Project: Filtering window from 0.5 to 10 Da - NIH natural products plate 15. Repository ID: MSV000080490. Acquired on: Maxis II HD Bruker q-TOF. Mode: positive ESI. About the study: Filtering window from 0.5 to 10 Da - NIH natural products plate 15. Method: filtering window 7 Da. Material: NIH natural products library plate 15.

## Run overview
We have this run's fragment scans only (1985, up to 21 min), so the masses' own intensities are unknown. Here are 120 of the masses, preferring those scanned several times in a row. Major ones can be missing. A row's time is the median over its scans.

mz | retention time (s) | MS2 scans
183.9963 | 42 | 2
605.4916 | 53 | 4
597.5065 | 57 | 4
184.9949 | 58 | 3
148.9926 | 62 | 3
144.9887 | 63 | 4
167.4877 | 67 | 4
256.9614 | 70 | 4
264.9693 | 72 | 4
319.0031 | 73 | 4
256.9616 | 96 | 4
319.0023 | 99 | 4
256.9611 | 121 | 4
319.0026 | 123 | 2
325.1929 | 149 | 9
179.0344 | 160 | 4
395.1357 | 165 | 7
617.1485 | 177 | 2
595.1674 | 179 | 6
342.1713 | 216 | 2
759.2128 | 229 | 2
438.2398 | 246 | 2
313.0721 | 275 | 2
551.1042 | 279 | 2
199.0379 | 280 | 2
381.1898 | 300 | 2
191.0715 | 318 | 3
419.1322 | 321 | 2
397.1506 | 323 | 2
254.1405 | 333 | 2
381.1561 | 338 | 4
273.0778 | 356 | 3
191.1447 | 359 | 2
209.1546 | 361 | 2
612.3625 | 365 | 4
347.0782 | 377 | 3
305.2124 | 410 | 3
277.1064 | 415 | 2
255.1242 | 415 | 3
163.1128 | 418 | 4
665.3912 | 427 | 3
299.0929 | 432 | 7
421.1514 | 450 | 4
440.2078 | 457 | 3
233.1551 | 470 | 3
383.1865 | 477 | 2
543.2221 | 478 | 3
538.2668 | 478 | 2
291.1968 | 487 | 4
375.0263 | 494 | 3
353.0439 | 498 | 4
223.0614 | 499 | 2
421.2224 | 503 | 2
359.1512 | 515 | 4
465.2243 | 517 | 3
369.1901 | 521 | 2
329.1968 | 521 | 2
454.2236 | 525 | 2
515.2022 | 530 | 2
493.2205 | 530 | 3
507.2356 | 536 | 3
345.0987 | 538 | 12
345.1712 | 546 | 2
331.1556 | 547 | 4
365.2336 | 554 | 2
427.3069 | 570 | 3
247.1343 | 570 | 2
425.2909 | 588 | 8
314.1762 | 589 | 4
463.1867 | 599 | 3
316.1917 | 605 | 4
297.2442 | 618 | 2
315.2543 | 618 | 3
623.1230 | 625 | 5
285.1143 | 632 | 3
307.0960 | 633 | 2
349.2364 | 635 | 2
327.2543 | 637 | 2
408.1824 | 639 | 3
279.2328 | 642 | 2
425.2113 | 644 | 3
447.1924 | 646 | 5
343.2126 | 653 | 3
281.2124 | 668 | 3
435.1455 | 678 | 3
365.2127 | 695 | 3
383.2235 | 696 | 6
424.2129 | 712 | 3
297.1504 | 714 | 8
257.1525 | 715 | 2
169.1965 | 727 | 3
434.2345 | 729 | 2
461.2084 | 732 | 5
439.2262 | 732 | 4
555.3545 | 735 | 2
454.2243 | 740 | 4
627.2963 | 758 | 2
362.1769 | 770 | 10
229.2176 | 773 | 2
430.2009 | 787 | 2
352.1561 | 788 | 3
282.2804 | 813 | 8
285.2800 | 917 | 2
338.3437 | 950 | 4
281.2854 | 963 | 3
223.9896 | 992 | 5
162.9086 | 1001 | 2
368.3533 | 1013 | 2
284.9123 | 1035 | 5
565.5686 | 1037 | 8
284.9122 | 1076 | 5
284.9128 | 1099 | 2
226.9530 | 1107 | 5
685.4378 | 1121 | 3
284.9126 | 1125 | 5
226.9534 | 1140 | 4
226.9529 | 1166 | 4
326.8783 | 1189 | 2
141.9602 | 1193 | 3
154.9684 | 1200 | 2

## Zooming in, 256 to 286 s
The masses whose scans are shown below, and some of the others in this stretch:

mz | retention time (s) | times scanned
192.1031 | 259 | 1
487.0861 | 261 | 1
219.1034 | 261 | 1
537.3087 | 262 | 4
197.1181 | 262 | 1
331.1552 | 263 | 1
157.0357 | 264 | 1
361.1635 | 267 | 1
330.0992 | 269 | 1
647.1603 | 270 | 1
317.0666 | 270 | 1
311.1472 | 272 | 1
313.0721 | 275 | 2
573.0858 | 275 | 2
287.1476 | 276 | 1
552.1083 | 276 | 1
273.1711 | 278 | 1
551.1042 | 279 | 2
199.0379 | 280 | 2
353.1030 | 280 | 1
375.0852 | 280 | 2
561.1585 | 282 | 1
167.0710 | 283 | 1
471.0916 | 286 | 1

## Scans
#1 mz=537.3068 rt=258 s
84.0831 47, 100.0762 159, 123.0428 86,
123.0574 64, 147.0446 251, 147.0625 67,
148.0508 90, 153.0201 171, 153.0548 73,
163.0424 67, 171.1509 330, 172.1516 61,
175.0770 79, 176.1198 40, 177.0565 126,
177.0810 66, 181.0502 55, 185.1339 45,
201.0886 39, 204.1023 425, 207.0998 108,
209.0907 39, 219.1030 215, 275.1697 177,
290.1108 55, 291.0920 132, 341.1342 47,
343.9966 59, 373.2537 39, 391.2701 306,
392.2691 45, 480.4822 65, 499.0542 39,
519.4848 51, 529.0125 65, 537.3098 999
Ion C30H41N4O5+, likely [M+H]+ of C30H40N4O5; structure open. A better scan would help confirm this.
Assigned peaks:
  100.0762 C5H10NO+
  123.0428 C5H5N3O+•
  147.0446 C9H7O2+
  153.0548 C8H9O3+
  175.0770 C11H11O2+
  185.1339 C14H17+
  201.0886 C8H13N2O4+
  204.1023 C12H14NO2+
  207.0998 C10H13N3O2+•
  219.1030 C13H15O3+
  290.1108 C23H14+•
  291.0920 C21H11N2+
  373.2537 C27H33O+ loss of C3H8N4O4
  391.2701 C21H35N4O3+ loss of C9H6O2
  392.2691 C25H34N3O+ loss of C5H7NO4
  537.3098 C30H41N4O5+ (precursor)

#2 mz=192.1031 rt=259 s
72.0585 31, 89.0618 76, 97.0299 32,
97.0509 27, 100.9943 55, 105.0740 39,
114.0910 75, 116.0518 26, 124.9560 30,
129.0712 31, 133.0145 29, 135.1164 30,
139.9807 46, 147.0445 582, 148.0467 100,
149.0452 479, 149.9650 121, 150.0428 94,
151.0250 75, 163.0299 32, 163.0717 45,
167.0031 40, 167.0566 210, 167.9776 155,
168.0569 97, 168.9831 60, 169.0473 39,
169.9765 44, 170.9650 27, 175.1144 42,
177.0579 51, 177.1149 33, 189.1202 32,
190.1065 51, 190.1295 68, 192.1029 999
Ion formula probably C11H14NO2+.

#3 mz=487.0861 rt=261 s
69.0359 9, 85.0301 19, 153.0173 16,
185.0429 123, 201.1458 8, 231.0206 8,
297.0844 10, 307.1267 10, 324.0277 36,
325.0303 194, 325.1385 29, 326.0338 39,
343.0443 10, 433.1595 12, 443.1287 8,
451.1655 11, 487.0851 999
The ion is C21H20NaO12+. A better scan would help confirm this.

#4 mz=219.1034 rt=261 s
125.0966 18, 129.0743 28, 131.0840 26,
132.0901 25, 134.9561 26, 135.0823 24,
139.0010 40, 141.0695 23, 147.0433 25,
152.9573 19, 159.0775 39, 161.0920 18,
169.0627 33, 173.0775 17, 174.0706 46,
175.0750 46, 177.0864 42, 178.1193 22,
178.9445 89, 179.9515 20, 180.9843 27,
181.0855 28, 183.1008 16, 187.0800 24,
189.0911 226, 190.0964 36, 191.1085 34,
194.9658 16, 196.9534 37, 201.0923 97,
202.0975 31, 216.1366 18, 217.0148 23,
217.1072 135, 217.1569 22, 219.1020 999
Ion formula probably C13H15O3+.

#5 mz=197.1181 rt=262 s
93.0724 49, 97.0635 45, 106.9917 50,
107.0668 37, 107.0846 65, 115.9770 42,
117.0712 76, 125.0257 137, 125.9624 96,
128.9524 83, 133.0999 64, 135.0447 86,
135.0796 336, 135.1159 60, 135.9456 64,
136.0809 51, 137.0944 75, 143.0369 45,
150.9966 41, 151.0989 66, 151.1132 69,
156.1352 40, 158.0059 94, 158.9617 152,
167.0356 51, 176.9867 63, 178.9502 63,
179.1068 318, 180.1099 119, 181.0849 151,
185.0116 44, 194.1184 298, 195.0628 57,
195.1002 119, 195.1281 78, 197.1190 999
Ion formula probably C11H17O3+. A better scan would help confirm this.

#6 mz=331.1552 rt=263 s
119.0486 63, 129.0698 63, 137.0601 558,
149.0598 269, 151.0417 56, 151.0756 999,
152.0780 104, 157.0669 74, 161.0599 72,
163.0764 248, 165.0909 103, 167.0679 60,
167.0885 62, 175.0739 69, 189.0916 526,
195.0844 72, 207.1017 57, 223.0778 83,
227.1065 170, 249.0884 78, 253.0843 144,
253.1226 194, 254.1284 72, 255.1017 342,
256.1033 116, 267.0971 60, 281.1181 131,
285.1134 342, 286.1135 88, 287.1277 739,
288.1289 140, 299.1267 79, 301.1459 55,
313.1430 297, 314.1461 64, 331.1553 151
The ion is C19H23O5+.
Assigned peaks:
  119.0486 C8H7O+
  129.0698 C10H9+
  137.0601 C8H9O2+ loss of C11H14O3
  149.0598 C9H9O2+ loss of C10H14O3
  151.0756 C9H11O2+ loss of C10H12O3
  161.0599 C10H9O2+ loss of C9H14O3
  163.0764 C10H11O2+ loss of C9H12O3
  165.0909 C10H13O2+ loss of C9H10O3
  189.0916 C12H13O2+ loss of C7H10O3
  207.1017 C12H15O3+ loss of C7H8O2
  227.1065 C15H15O2+ loss of C4H8O3
  253.1226 C17H17O2+ loss of C2H6O3
  255.1017 C16H15O3+ loss of C3H8O2
  281.1181 C18H17O3+
  285.1134 C17H17O4+ loss of C2H6O
  287.1277 C17H19O4+ loss of C2H4O
  299.1267 C18H19O4+ loss of CH4O
  301.1459 C18H21O4+ loss of CH2O
  313.1430 C19H21O4+ loss of H2O
  331.1553 C19H23O5+ (precursor)

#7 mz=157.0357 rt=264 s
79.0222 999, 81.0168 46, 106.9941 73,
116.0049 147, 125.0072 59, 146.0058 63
The ion is C4H13O2S2+. A better scan would help confirm this.
Assigned peaks:
  79.0222 C2H7OS+ loss of C2H6OS

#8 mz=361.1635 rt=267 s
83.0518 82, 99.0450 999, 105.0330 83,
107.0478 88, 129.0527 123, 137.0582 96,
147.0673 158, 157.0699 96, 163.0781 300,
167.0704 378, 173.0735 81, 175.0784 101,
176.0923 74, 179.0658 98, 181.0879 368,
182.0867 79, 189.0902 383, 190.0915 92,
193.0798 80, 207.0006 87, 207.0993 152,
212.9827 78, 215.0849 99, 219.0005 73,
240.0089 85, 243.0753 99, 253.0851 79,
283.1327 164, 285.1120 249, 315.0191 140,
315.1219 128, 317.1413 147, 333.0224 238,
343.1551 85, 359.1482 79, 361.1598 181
Ion formula probably C20H25O6+. A better scan would help confirm this.
Assigned peaks:
  99.0450 C5H7O2+
  105.0330 C7H5O+
  167.0704 C9H11O3+ loss of C11H14O3
  215.0849 C17H11+
  283.1327 C18H19O3+ loss of C2H6O3
  285.1120 C17H17O4+ loss of C3H8O2
  315.1219 C18H19O5+ loss of C2H6O
  317.1413 C18H21O5+ loss of C2H4O
  343.1551 C20H23O5+ loss of H2O

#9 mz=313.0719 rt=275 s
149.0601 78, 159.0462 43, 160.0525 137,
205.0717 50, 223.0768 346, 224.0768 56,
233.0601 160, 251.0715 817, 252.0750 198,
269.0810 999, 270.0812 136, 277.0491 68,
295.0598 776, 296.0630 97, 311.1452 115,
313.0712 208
Tentatively O=C(O)c1cc(-c2ccc(O)c(O)c2)c2cc(O)c(O)cc2c1 or a related isomer (C17H12O6, [M+H]+). Likely class: Naphthalenes.
Assigned peaks:
  149.0601 C9H9O2+ loss of C8H4O4
  160.0525 C10H8O2+•
  223.0768 C15H11O2+ loss of C2H2O4
  233.0601 C16H9O2+ loss of CH4O4
  251.0715 C16H11O3+ loss of CH2O3
  269.0810 C16H13O4+ loss of CO2
  277.0491 C17H9O4+ loss of 2 H2O
  295.0598 C17H11O5+ loss of H2O
  313.0712 C17H13O6+ (precursor)
Ranked candidates for C17H12O6 [M+H]+:
  O=C(O)c1cc(-c2ccc(O)c(O)c2)c2cc(O)c(O)cc2c1 0.36
  O=C(O)c1ccc2c(-c3ccc(O)c(O)c3)cc(O)c(O)c2c1 0.04
  other 0.60

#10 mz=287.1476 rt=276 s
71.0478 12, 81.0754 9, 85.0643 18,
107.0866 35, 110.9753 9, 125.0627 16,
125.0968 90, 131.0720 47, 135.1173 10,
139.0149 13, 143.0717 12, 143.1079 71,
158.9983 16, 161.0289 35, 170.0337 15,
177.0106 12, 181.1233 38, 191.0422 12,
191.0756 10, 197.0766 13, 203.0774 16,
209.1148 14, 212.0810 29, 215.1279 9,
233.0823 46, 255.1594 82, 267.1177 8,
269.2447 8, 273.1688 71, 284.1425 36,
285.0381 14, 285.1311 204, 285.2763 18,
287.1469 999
The ion is C12H24NaO6+. This ion alone may not settle the call.

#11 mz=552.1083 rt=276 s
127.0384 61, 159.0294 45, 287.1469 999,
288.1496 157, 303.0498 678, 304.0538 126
The ion is C24H23O15+. What was isolated is the M+1 isotope of that ion.

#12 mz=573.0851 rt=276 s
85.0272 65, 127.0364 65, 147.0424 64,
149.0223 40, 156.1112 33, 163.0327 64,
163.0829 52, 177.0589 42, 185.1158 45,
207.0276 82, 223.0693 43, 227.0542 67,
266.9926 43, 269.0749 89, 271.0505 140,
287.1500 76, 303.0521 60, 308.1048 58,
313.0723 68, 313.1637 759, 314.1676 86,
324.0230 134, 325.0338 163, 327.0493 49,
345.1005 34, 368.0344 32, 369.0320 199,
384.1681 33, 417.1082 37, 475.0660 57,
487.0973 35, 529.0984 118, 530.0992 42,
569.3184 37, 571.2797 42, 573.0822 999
The ion is C24H22NaO15+. A better scan would help confirm this.

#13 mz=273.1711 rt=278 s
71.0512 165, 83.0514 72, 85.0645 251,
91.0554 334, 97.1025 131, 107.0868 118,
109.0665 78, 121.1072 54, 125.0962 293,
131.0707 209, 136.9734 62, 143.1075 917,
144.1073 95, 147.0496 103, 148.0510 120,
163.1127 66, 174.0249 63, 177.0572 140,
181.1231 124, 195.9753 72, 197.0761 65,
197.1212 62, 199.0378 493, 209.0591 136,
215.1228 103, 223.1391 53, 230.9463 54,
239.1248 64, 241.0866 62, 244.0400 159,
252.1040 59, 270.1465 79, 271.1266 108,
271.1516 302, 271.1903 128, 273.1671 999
Low-mass fragments fit 143.1075 C8H15O2+, 107.0868 C8H11+, 97.1025 C7H13+.

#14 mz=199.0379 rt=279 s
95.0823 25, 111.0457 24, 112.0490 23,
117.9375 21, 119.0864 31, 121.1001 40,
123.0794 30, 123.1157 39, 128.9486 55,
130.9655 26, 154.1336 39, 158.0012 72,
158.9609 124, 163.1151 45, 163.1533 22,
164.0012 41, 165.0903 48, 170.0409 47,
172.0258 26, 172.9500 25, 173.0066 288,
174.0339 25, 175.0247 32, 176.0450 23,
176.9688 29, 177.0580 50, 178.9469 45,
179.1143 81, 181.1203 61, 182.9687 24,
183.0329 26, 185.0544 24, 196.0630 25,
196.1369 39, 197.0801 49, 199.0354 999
Neutral losses: H2O + NH3 to 164.0012.

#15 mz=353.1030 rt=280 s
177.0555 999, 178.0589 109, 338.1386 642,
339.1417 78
Ion formula probably C20H17O6+. This ion alone may not settle the call.
Assigned peaks:
  177.0555 C10H9O3+ loss of C10H8O3

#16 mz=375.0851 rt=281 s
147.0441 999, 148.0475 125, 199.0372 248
Ion formula probably C20H16NaO6+.
Assigned peaks:
  147.0441 C9H7O2+
  199.0372 C10H8NaO3+ loss of C10H8O3
Ranked candidates for C10H8O3 [2M+Na]+:
  2-(2,3-dihydro-1-benzofuran-5-yl)-2-oxoacetaldehyde, O=CC(=O)c1ccc2c(c1)CCO2 0.07
  3-(3,4-Methylenedioxyphenyl)propenal, O=CC=Cc1ccc2c(c1)OCO2 0.06
  other 0.87

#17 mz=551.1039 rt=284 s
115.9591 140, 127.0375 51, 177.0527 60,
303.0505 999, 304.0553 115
Tentatively Quercetin 3-O-malonylglucoside, O=C(O)CC(=O)OCC1OC(Oc2c(-c3ccc(O)c(O)c3)oc3cc(O)cc(O)c3c2=O)C(O)C(O)C1O or a related isomer (C24H22O15, [M+H]+). A better scan would help confirm this.
Assigned peaks:
  303.0505 C15H11O7+

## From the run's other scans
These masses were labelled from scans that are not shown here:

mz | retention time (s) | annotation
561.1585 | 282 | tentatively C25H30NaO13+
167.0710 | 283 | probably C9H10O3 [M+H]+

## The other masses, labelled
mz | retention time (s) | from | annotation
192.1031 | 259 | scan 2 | tentatively C11H14NO2+
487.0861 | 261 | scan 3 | probably C21H20NaO12+
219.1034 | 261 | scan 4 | tentatively C13H15O3+
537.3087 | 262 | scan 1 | probably C30H40N4O5 [M+H]+
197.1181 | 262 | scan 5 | tentatively C11H17O3+
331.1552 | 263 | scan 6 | C19H23O5+
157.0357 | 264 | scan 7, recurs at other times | probably C4H13O2S2+ (perhaps background, or a peak's tail)
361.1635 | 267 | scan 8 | tentatively C20H25O6+
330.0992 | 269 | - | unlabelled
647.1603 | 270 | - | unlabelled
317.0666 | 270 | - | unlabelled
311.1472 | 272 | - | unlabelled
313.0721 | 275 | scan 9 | tentatively O=C(O)c1cc(-c2ccc(O)c(O)c2)c2cc(O)c(O)cc2c1 or an isomer, C17H12O6 [M+H]+
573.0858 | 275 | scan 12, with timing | probably [M+Na]+ of the molecule that gives 551.1042 (tentatively Quercetin 3-O-malonylglucoside or an isomer)
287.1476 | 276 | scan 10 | probably C12H24NaO6+
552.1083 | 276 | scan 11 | perhaps an isotope peak of C24H23O15+
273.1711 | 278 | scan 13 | unlabelled
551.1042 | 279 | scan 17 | tentatively Quercetin 3-O-malonylglucoside or an isomer, C24H22O15 [M+H]+
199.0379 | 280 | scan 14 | unlabelled
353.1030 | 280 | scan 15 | tentatively C20H17O6+
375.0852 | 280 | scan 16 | tentatively C20H16NaO6+
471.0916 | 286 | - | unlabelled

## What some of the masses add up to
- At 279 s, 2 masses probably come from one molecule, tentatively Quercetin 3-O-malonylglucoside or an isomer (C24H22O15): 551.1042 [M+H]+ and 573.0858 [M+Na]+.